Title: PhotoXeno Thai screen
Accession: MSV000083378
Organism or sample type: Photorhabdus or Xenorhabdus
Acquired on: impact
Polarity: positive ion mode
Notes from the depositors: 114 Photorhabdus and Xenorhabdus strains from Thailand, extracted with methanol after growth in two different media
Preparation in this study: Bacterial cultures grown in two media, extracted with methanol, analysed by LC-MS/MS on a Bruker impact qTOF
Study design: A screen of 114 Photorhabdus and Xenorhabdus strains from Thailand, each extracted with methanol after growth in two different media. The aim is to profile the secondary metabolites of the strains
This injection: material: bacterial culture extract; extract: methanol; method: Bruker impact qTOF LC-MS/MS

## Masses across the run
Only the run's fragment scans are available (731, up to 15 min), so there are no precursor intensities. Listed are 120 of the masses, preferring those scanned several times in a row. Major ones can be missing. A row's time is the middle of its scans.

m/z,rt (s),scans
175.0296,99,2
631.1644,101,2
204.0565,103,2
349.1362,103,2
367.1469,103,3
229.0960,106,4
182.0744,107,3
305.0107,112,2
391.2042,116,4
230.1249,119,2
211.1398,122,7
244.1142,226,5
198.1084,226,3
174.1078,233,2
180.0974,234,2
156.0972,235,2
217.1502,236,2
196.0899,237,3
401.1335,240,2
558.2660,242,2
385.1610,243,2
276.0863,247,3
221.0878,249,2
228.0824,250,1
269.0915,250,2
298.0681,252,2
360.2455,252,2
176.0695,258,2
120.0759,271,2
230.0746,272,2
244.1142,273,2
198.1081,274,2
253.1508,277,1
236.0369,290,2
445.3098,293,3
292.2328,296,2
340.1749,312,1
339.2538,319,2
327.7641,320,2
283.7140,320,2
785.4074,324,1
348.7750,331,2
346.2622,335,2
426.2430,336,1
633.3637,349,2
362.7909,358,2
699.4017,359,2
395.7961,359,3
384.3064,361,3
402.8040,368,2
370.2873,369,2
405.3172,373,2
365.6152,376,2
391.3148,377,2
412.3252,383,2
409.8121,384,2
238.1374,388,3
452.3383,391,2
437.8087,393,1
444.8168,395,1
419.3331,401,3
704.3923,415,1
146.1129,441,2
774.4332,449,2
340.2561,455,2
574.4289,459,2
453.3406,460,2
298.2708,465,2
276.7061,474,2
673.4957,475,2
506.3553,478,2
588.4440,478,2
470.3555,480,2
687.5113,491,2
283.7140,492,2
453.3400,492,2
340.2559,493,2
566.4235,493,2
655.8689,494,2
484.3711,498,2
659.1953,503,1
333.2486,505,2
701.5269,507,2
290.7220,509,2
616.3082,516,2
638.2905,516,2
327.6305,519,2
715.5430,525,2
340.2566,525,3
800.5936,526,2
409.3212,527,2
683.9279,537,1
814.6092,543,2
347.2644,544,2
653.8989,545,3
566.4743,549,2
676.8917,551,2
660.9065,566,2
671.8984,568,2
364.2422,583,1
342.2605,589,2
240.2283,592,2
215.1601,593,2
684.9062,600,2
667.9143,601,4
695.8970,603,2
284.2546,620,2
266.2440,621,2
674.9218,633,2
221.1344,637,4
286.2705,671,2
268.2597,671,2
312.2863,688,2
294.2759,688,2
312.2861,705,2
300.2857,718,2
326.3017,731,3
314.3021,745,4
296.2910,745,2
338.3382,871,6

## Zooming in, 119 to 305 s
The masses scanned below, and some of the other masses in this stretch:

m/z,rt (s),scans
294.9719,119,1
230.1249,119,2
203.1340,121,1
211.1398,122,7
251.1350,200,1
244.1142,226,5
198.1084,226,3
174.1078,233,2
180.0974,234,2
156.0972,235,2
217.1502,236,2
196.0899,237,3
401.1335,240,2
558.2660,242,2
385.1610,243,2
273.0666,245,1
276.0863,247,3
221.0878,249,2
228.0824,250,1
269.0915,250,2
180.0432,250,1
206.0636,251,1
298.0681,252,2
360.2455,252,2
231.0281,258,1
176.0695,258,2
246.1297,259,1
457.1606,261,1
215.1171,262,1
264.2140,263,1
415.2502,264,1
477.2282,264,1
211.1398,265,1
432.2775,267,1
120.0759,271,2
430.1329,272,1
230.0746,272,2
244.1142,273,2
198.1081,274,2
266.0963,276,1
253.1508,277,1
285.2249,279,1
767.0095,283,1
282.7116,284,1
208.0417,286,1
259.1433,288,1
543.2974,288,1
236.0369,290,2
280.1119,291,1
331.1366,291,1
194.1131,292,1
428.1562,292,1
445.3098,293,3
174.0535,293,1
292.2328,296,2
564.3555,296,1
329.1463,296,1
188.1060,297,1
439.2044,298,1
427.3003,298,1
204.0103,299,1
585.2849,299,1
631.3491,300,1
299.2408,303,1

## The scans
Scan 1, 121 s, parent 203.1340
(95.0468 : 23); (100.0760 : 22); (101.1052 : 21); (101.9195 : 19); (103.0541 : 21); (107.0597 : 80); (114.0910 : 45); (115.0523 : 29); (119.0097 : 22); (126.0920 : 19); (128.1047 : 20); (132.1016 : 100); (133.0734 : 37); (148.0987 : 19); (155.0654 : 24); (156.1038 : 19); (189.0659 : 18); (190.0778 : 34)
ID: No annotation.

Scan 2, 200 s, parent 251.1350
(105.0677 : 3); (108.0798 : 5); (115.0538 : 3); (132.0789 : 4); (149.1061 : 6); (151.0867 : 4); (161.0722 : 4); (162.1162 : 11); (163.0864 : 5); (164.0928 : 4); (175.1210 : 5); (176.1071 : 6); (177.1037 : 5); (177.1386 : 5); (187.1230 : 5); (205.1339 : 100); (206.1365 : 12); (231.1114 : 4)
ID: Formula candidates: C13H19N2O3+ 0.09.

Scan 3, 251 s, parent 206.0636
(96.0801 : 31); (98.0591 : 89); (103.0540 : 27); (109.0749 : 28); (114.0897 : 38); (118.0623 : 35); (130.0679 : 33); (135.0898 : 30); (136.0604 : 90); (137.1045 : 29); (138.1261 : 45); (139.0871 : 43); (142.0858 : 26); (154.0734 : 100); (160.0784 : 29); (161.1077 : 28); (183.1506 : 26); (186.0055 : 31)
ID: No confident match or formula.

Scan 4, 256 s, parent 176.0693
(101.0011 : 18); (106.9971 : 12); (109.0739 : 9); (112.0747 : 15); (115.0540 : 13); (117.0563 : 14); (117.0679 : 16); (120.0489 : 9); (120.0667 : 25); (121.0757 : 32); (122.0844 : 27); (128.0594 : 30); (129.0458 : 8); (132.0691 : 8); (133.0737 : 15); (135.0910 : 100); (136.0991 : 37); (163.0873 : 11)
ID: Ion formula probably C10H10NO2+. Some main peaks are unassigned, so the spectrum may be mixed.

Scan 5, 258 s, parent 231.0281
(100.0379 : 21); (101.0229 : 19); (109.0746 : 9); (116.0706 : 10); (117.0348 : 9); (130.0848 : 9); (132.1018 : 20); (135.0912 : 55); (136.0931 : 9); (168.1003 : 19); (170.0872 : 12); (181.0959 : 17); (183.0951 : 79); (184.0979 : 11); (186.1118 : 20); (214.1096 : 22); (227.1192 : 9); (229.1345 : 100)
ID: Unknown.

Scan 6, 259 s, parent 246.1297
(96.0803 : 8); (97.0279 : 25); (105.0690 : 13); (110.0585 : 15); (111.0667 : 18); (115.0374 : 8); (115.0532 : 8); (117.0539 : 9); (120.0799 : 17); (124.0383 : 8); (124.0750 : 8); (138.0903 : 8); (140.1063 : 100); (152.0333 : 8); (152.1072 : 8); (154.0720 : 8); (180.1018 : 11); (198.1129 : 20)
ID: Formula candidates: C11H20NO5+ 0.30.

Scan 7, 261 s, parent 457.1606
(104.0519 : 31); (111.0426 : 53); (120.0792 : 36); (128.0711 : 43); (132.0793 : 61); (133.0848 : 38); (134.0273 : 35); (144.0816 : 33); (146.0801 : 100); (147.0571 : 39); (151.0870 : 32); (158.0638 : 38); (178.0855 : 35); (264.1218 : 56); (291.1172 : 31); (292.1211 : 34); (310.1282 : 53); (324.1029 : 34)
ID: Low-mass fragments fit 146.0801 C6H12NO3+.

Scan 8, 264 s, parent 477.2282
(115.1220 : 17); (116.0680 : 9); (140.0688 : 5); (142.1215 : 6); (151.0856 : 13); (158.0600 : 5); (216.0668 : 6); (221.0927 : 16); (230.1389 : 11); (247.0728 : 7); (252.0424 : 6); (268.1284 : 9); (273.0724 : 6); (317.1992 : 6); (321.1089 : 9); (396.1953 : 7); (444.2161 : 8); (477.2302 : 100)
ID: Low-mass fragments fit 116.0680 C5H10NO2+, 115.1220 C6H15N2+.

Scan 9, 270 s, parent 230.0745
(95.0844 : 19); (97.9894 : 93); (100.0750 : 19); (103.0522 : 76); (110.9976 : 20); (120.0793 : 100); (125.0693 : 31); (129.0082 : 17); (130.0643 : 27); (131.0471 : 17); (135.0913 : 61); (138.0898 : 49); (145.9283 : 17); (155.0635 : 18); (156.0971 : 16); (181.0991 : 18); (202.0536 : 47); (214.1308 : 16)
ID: Composition C11H13NNaO3+; not identified further. Another ion of the same compound would help confirm this. Some main peaks are unassigned, so the spectrum may be mixed.

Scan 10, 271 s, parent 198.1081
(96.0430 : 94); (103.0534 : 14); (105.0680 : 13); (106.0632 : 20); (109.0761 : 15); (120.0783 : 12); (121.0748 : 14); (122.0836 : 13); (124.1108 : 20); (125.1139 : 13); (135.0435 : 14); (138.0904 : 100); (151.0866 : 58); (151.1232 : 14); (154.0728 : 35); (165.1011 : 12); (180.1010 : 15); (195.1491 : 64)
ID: Low-mass fragments fit 151.1232 C9H15N2+, 109.0761 C6H9N2+.

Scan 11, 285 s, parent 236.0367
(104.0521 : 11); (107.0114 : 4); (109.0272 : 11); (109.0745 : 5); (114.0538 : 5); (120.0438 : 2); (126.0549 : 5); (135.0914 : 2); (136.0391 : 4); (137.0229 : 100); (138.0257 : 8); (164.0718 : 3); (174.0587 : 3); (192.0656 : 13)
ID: Formula candidates: C11H10NO3S+ 0.78. Top candidate: [M+H]+ of C11H9NO3S. Assuming C11H10NO3S+: fragments: 192.0656 C10H10NO3+, 137.0229 C7H5O3+, 136.0391 C7H6NO2+, 109.0272 C6H5O2+.

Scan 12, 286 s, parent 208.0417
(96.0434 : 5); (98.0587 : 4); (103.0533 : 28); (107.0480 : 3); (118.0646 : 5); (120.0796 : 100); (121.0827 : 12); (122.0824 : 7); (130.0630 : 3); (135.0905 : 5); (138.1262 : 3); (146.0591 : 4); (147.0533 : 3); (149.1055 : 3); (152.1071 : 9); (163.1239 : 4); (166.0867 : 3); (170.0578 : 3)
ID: Formula candidates: C10H10NO2S+ 0.85. Assuming C10H10NO2S+: fragment formulas: 146.0591 C9H8NO+, 120.0796 C8H10N+, 118.0646 C8H8N+, 103.0533 C8H7+, 96.0434 C5H6NO+.

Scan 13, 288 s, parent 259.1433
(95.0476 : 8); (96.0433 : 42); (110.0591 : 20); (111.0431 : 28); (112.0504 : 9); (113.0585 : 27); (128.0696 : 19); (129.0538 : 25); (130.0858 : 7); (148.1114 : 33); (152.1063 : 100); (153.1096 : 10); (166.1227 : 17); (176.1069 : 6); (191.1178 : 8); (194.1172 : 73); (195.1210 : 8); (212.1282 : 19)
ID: Formula candidates: C15H19N2O2+ 0.54. Assuming C15H19N2O2+: assigned ions: 194.1172 C11H16NO2+, 191.1178 C11H15N2O+, 176.1069 C11H14NO+, 166.1227 C10H16NO+, 152.1063 C9H14NO+, 148.1114 C10H14N+, 130.0858 C6H12NO2+, 128.0696 C6H10NO2+, 113.0585 C6H9O2+, 111.0431 C6H7O2+, 110.0591 C6H8NO+, 96.0433 C5H6NO+, 95.0476 C6H7O+.

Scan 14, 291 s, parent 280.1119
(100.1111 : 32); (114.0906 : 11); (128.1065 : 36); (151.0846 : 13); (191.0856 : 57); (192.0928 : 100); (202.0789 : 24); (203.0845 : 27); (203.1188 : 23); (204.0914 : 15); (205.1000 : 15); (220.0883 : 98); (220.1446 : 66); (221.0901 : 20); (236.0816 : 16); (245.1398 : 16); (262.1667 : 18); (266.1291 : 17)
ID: Ion formula probably C12H19NNaO5+. Another ion of the same compound would help confirm this. Some main peaks are unassigned, so the spectrum may be mixed.

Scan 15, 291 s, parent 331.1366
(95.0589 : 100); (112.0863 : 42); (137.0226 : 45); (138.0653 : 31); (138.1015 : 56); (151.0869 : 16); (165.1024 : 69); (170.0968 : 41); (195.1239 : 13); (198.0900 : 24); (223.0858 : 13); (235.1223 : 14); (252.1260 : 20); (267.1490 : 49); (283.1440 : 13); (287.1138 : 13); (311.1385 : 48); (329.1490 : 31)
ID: C16H19N4O4+; most likely C16H18N4O4 as [M+H]+. No structure assigned. (p = 0.84). Class: Carboxylic acids and derivatives. A better scan would help confirm this.
Candidates for C16H18N4O4 [M+H]+, with the chance of each:
CC1OC(c2cccc(O)c2O)=NC1C(=O)NCCc1cnc[nH]1, p=0.13
none of these, p=0.87
Peaks:
m/z 287.1138 C14H15N4O3+ loss of C2H4O
m/z 223.0858 C14H11N2O+ loss of C2H8N2O3
m/z 198.0900 C13H12NO+ loss of C3H7N3O3
m/z 195.1239 C9H15N4O+ loss of C7H4O3
m/z 170.0968 C12H12N+ loss of C4H7N3O4
m/z 165.1024 C9H13N2O+ loss of C7H6N2O3
m/z 151.0869 C8H11N2O+ loss of C8H8N2O3
m/z 138.1015 C7H12N3+ loss of C9H7NO4
m/z 138.0653 C6H8N3O+ loss of C10H11NO3
m/z 137.0226 C7H5O3+ loss of C9H14N4O
m/z 112.0863 C5H10N3+
m/z 95.0589 C5H7N2+

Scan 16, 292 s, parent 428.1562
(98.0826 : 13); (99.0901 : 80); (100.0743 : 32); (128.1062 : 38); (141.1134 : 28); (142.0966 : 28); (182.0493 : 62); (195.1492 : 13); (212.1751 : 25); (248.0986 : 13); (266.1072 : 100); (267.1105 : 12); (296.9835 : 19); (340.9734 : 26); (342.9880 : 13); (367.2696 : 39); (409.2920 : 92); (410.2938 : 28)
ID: C17H26N5O6S+; most likely C17H25N5O6S as [M+H]+. No structure assigned. A better scan would help confirm this. (p = 0.82).
Candidates for C17H25N5O6S [M+H]+, with the chance of each:
CSc1nc(NCC=C(C)COC2OC(CO)C(O)C(O)C2O)c2[nH]cnc2n1 (in silico), p=0.11
none of these, p=0.89
Peaks:
m/z 212.1751 C11H22N3O+
m/z 195.1492 C11H19N2O+
m/z 142.0966 C6H12N3O+
m/z 141.1134 C6H13N4+
m/z 128.1062 C7H14NO+
m/z 100.0743 C5H10NO+
m/z 99.0901 C5H11N2+

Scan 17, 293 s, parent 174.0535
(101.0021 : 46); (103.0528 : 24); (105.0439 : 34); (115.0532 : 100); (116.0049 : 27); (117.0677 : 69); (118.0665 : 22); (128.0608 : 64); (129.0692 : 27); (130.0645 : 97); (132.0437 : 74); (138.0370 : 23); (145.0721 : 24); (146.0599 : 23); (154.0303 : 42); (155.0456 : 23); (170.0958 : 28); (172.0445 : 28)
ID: C10H8NO2+; most likely C10H7NO2 as [M+H]+. No structure assigned. Some main peaks are unassigned, so the spectrum may be mixed.

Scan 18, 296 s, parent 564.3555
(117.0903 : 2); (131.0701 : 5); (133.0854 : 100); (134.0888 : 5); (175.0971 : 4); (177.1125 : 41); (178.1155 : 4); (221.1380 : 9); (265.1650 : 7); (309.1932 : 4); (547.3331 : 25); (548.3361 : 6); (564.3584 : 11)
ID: [M+NH4]+ of C24H50O13, probably dodecaethylene glycol, OCCOCCOCCOCCOCCOCCOCCOCCOCCOCCOCCOCCO. (p = 0.89). Class: Organooxygen compounds.
Candidates for C24H50O13 [M+NH4]+, with the chance of each:
dodecaethylene glycol, OCCOCCOCCOCCOCCOCCOCCOCCOCCOCCOCCOCCO, p=0.89
none of these, p=0.11
Peaks:
m/z 564.3584 C24H54NO13+ precursor
m/z 547.3331 C24H51O13+ loss of NH3
m/z 265.1650 C12H25O6+ (*CCOCCOCCOCCOCCOCCO)
m/z 221.1380 C10H21O5+ (*CCOCCOCCOCCOCCO)
m/z 177.1125 C8H17O4+ (*CCOCCOCCOCCO)
m/z 133.0854 C6H13O3+ (*CCOCCOCCO)
m/z 131.0701 C6H11O3+

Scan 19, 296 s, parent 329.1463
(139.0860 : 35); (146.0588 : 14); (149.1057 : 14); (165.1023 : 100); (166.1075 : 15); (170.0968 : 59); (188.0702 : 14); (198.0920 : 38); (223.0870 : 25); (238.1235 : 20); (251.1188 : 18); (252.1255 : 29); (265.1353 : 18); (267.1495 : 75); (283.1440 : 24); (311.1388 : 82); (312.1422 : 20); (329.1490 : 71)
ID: C18H21N2O4+; most likely C18H20N2O4 as [M+H]+. No structure assigned. A better scan would help confirm this. (p = 0.74).
Peaks:
m/z 329.1490 C18H21N2O4+ precursor
m/z 311.1388 C18H19N2O3+ loss of H2O
m/z 283.1440 C17H19N2O2+ loss of CH2O2
m/z 267.1495 C17H19N2O+ loss of CH2O3
m/z 251.1188 C16H15N2O+ loss of C2H6O3
m/z 238.1235 C16H16NO+ loss of C2H5NO3
m/z 223.0870 C14H11N2O+ loss of C4H10O3
m/z 198.0920 C13H12NO+ loss of C5H9NO3
m/z 188.0702 C11H10NO2+ loss of C7H11NO2
m/z 170.0968 C12H12N+ loss of C6H9NO4
m/z 165.1023 C9H13N2O+ loss of C9H8O3
m/z 149.1057 C9H13N2+ loss of C9H8O4
m/z 146.0588 C9H8NO+ loss of C9H13NO3
m/z 139.0860 C7H11N2O+ loss of C11H10O3

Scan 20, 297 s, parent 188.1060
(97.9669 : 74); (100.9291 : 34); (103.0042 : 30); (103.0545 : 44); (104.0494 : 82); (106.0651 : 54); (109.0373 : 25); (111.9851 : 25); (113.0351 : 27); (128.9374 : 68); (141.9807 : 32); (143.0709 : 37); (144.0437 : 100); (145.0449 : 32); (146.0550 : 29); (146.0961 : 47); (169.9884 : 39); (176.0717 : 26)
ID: C12H14NO+; most likely C12H13NO as [M+H]+. No structure assigned. Some main peaks are unassigned, so the spectrum may be mixed.

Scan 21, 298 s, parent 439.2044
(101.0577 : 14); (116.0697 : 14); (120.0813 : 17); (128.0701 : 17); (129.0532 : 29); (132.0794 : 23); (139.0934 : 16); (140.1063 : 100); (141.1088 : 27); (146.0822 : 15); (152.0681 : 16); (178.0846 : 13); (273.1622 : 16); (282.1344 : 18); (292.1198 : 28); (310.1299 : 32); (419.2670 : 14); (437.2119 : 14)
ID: Low-mass fragments fit 116.0697 C5H10NO2+.

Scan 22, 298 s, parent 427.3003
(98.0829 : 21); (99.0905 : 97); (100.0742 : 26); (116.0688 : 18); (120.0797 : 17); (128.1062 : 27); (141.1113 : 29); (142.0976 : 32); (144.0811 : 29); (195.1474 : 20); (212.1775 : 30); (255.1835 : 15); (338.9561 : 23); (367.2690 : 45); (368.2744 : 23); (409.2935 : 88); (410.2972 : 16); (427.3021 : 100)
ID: [M+H]+ of C20H38N6O4; probably leupeptin, CC(=O)NC(CC(C)C)C(=O)NC(CC(C)C)C(=O)NC(C=O)CCCNC(=N)N or a near isomer. (p = 0.75).
Candidates for C20H38N6O4 [M+H]+, with the chance of each:
leupeptin, CC(=O)NC(CC(C)C)C(=O)NC(CC(C)C)C(=O)NC(C=O)CCCNC(=N)N, p=0.22
Acetyl-leucyl-isoleucyl-argininal, CCC(C)C(NC(=O)C(CC(C)C)NC(C)=O)C(=O)NC(C=O)CCCNC(=N)N, p=0.03
none of these, p=0.75
Peaks:
m/z 427.3021 C20H39N6O4+ precursor
m/z 409.2935 C20H37N6O3+ loss of H2O
m/z 367.2690 C19H35N4O3+ loss of CH4N2O
m/z 255.1835 C17H23N2+
m/z 195.1474 C11H19N2O+
m/z 144.0811 C10H10N+
m/z 142.0976 C6H12N3O+
m/z 141.1113 C6H13N4+
m/z 128.1062 C7H14NO+
m/z 120.0797 C8H10N+
m/z 116.0688 C5H10NO2+
m/z 100.0742 C5H10NO+
m/z 99.0905 C5H11N2+

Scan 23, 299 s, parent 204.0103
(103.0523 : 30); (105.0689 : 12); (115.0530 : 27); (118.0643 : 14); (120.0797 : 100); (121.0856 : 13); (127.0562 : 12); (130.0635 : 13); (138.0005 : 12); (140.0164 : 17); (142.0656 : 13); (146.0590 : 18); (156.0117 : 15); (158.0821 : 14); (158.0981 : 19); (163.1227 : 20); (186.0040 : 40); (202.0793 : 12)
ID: Not annotated.

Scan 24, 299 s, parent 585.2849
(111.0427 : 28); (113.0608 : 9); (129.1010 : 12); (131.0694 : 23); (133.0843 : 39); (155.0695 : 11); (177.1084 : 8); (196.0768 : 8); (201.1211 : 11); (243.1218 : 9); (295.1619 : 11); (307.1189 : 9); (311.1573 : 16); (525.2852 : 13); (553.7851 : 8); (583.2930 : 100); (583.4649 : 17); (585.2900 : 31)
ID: Elutes with scan 18, and together they fit one molecule, C24H50O13, as [M+NH4]+ there and [M+K]+ here. Going by this scan only: Low-mass fragments fit 113.0608 C6H9O2+.

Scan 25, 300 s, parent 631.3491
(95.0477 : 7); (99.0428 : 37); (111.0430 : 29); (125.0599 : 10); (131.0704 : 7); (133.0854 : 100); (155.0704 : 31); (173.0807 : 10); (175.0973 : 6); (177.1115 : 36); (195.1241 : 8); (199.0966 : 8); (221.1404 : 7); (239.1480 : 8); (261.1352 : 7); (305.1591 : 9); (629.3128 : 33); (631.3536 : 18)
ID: C28H55O15+; most likely C28H54O15 as [M+H]+. No structure assigned. (p = 0.72).
Candidates for C28H54O15 [M+H]+, with the chance of each:
OCCOCCOCCOCCOCCOCCOC1COC2C(OCCOCCOCCOCCOCCO)COC12 (in silico), p=0.05
O=C(O)CCCCC(=O)OCCOCCOCCOCCOCCOCCOCCOCCOCCOCCOCCO, p=0.04
O=C(CCCCC(=O)OCCOCCOCCOCCOCCOCCO)OCCOCCOCCOCCOCCO (in silico), p=0.03
none of these, p=0.88
Peaks:
m/z 631.3536 C28H55O15+ precursor
m/z 305.1591 C14H25O7+
m/z 239.1480 C10H23O6+
m/z 199.0966 C10H15O4+
m/z 177.1115 C8H17O4+
m/z 175.0973 C8H15O4+
m/z 173.0807 C8H13O4+
m/z 155.0704 C8H11O3+
m/z 133.0854 C6H13O3+
m/z 131.0704 C6H11O3+
m/z 125.0599 C7H9O2+
m/z 111.0430 C6H7O2+
m/z 99.0428 C5H7O2+
m/z 95.0477 C6H7O+

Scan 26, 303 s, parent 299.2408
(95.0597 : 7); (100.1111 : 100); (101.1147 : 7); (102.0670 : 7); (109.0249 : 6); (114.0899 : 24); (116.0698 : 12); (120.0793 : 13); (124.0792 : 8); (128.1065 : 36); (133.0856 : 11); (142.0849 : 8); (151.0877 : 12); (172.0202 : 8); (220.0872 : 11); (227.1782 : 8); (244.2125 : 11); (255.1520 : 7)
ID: Low-mass fragments fit 116.0698 C5H10NO2+, 100.1111 C6H14N+. Formula candidates: C15H31N4O2+ 0.13.

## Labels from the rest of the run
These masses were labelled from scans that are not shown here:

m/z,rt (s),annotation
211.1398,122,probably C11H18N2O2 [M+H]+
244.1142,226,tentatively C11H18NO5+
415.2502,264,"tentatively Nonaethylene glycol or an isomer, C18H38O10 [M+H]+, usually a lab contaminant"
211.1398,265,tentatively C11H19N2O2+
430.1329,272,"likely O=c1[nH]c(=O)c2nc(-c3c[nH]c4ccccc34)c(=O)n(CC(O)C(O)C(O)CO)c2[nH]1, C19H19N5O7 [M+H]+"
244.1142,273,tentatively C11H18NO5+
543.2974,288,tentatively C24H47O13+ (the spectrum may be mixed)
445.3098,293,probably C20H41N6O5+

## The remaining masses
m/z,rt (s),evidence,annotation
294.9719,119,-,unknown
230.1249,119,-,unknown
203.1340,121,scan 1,unknown
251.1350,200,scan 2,unknown
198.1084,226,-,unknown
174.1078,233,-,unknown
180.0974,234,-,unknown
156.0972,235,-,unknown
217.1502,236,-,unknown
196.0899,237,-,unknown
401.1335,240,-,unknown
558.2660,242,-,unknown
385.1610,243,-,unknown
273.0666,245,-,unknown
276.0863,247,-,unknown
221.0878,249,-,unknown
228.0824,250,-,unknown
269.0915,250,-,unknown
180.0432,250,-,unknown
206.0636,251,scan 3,unknown
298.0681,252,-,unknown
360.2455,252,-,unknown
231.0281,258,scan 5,unknown
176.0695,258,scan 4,tentatively C10H10NO2+ (the spectrum may be mixed)
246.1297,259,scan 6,unknown
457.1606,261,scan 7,unknown
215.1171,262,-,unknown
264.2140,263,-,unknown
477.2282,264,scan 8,unknown
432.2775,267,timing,"probably [M+NH4]+ of the molecule that gives 415.2502 (tentatively Nonaethylene glycol or an isomer), usually a lab contaminant"
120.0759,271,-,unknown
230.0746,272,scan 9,probably C11H13NNaO3+ (the spectrum may be mixed)
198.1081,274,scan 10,unknown
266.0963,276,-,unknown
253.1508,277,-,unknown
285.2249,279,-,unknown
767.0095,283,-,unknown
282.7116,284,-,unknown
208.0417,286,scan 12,unknown
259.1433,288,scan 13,unknown
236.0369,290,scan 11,unknown
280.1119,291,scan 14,tentatively C12H19NNaO5+ (the spectrum may be mixed)
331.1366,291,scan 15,probably C16H18N4O4 [M+H]+
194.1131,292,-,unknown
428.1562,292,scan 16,probably C17H25N5O6S [M+H]+
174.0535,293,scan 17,probably C10H7NO2 [M+H]+ (the spectrum may be mixed)
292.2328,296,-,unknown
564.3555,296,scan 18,"likely dodecaethylene glycol, C24H50O13 [M+NH4]+, usually a lab contaminant"
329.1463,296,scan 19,probably C18H20N2O4 [M+H]+
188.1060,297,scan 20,probably C12H13NO [M+H]+ (the spectrum may be mixed)
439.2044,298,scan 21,unknown
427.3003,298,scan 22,"likely leupeptin or an isomer, C20H38N6O4 [M+H]+"
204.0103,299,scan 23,unknown
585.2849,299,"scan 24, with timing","probably [M+K]+ of the molecule that gives 564.3555 (likely dodecaethylene glycol), usually a lab contaminant"
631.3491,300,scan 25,probably C28H54O15 [M+H]+
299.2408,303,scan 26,unknown

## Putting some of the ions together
- At 264 s, 2 masses probably come from one molecule, tentatively Nonaethylene glycol or an isomer (C18H38O10), usually a lab contaminant: 415.2502 [M+H]+ and 432.2775 [M+NH4]+.
- At 296 s, 2 masses probably come from one molecule, likely dodecaethylene glycol (C24H50O13), usually a lab contaminant: 564.3555 [M+NH4]+ and 585.2849 [M+K]+.